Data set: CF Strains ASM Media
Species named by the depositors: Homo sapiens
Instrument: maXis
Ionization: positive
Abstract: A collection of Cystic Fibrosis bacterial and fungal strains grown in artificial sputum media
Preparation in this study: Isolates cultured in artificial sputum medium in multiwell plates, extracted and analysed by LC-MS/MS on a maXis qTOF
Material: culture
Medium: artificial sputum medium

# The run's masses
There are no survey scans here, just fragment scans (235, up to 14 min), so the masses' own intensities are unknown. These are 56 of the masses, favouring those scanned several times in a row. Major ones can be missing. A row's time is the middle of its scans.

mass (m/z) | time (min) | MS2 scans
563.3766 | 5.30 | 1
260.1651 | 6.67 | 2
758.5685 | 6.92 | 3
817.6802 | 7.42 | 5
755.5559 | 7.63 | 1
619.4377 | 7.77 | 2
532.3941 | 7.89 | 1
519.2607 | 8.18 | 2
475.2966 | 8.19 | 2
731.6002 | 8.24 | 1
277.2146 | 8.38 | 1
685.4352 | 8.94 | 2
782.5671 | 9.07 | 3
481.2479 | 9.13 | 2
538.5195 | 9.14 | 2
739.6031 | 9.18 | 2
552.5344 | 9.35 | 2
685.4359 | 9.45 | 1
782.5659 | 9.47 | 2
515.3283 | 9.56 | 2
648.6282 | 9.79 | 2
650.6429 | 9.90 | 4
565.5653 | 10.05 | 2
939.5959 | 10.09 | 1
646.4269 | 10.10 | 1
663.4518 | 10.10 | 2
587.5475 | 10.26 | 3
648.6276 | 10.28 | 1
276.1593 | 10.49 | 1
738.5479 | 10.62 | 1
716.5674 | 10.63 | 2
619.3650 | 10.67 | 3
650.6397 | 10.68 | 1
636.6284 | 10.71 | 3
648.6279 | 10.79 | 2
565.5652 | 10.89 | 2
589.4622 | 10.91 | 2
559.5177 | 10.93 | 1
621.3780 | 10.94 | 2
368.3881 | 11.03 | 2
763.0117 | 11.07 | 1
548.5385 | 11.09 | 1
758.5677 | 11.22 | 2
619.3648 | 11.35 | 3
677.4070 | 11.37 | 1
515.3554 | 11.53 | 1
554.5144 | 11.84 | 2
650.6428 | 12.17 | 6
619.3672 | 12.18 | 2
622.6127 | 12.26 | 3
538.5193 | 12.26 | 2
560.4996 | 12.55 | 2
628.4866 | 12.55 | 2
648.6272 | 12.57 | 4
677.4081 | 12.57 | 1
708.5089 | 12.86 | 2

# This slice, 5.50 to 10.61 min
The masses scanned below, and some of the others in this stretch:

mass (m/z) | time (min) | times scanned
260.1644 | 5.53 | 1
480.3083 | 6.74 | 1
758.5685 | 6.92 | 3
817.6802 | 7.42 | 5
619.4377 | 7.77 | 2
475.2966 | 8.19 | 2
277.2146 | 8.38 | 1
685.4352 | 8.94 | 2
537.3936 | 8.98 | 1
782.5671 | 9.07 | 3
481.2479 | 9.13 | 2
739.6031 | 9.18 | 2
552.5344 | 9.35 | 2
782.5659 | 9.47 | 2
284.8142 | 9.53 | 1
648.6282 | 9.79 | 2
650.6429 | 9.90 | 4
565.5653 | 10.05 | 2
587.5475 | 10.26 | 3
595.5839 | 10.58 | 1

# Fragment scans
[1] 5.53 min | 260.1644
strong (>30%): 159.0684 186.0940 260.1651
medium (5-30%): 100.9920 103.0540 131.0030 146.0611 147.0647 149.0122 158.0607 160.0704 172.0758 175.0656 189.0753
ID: Likely formula C16H21NO2 ([M+H]+, ion C16H22NO2+). (p = 0.92). Class: Quinolines and derivatives.
Possible structures for C16H21NO2 [M+H]+ (probability):
2-(7-hydroxyheptyl)-1H-quinolin-4-one, O=c1cc(CCCCCCCO)[nH]c2ccccc12 0.11
something else 0.89
Peak formulas, by exact mass:
m/z 103.0540 C8H7+
m/z 146.0611 C9H8NO+
m/z 158.0607 C10H8NO+
m/z 172.0758 C11H10NO+
m/z 260.1651 precursor

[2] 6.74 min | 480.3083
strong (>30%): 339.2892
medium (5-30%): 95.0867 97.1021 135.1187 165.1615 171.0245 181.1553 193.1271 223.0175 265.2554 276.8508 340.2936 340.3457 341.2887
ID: LPE 18:1, C23H46NO7P, [M+H]+; lysophosphatidylethanolamine by its class-specific fragments.
Peak formulas, by exact mass:
m/z 95.0867 C7H11+
m/z 97.1021 C7H13+
m/z 339.2892 C21H39O3+

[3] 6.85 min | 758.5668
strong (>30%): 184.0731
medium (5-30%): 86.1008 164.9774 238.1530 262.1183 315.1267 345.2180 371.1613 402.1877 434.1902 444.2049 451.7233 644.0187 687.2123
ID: PC 34:2, C42H80NO8P, [M+H]+; phosphatidylcholine by its class-specific fragments.
Peak formulas, by exact mass:
m/z 184.0731 C5H15NO4P+
m/z 262.1183 C11H21NO4P+
m/z 345.2180 C18H34O4P+

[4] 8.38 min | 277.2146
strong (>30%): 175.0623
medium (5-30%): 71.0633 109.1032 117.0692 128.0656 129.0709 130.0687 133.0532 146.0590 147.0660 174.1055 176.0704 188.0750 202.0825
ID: No annotation.

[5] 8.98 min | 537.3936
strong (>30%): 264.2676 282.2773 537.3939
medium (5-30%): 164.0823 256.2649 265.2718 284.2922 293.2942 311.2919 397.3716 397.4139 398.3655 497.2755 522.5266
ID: Candidate ion formulas, none certain: C27H57N2O6S+, score 0.08.

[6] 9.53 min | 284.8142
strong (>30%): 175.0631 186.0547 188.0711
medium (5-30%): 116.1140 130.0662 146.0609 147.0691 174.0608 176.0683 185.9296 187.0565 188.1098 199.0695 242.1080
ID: Unknown.

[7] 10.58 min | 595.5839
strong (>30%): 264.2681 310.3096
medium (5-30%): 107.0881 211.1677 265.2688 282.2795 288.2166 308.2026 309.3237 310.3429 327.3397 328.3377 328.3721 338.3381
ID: Best ion formula, uncertain: C38H76NO3+. The selected precursor is its M+1 isotope peak. (p = 0.65)

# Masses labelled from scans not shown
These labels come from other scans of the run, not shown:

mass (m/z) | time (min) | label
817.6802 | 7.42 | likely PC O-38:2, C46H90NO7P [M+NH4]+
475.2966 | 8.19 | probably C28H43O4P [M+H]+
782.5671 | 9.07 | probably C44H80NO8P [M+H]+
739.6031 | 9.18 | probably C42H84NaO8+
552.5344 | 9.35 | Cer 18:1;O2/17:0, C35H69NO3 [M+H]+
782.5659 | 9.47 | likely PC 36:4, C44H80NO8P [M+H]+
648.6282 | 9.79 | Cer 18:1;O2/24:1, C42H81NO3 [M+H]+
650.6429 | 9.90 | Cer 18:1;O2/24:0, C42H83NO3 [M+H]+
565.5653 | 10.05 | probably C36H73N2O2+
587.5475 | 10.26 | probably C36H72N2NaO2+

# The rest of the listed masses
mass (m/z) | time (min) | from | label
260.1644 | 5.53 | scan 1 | probably C16H21NO2 [M+H]+
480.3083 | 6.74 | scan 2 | LPE 18:1, C23H46NO7P [M+H]+
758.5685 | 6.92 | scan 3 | PC 34:2, C42H80NO8P [M+H]+
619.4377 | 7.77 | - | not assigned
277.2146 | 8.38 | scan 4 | not assigned
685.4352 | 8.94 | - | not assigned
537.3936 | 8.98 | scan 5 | not assigned
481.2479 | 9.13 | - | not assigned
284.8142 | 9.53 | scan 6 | not assigned
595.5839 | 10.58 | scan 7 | perhaps an isotope peak of C38H76NO3+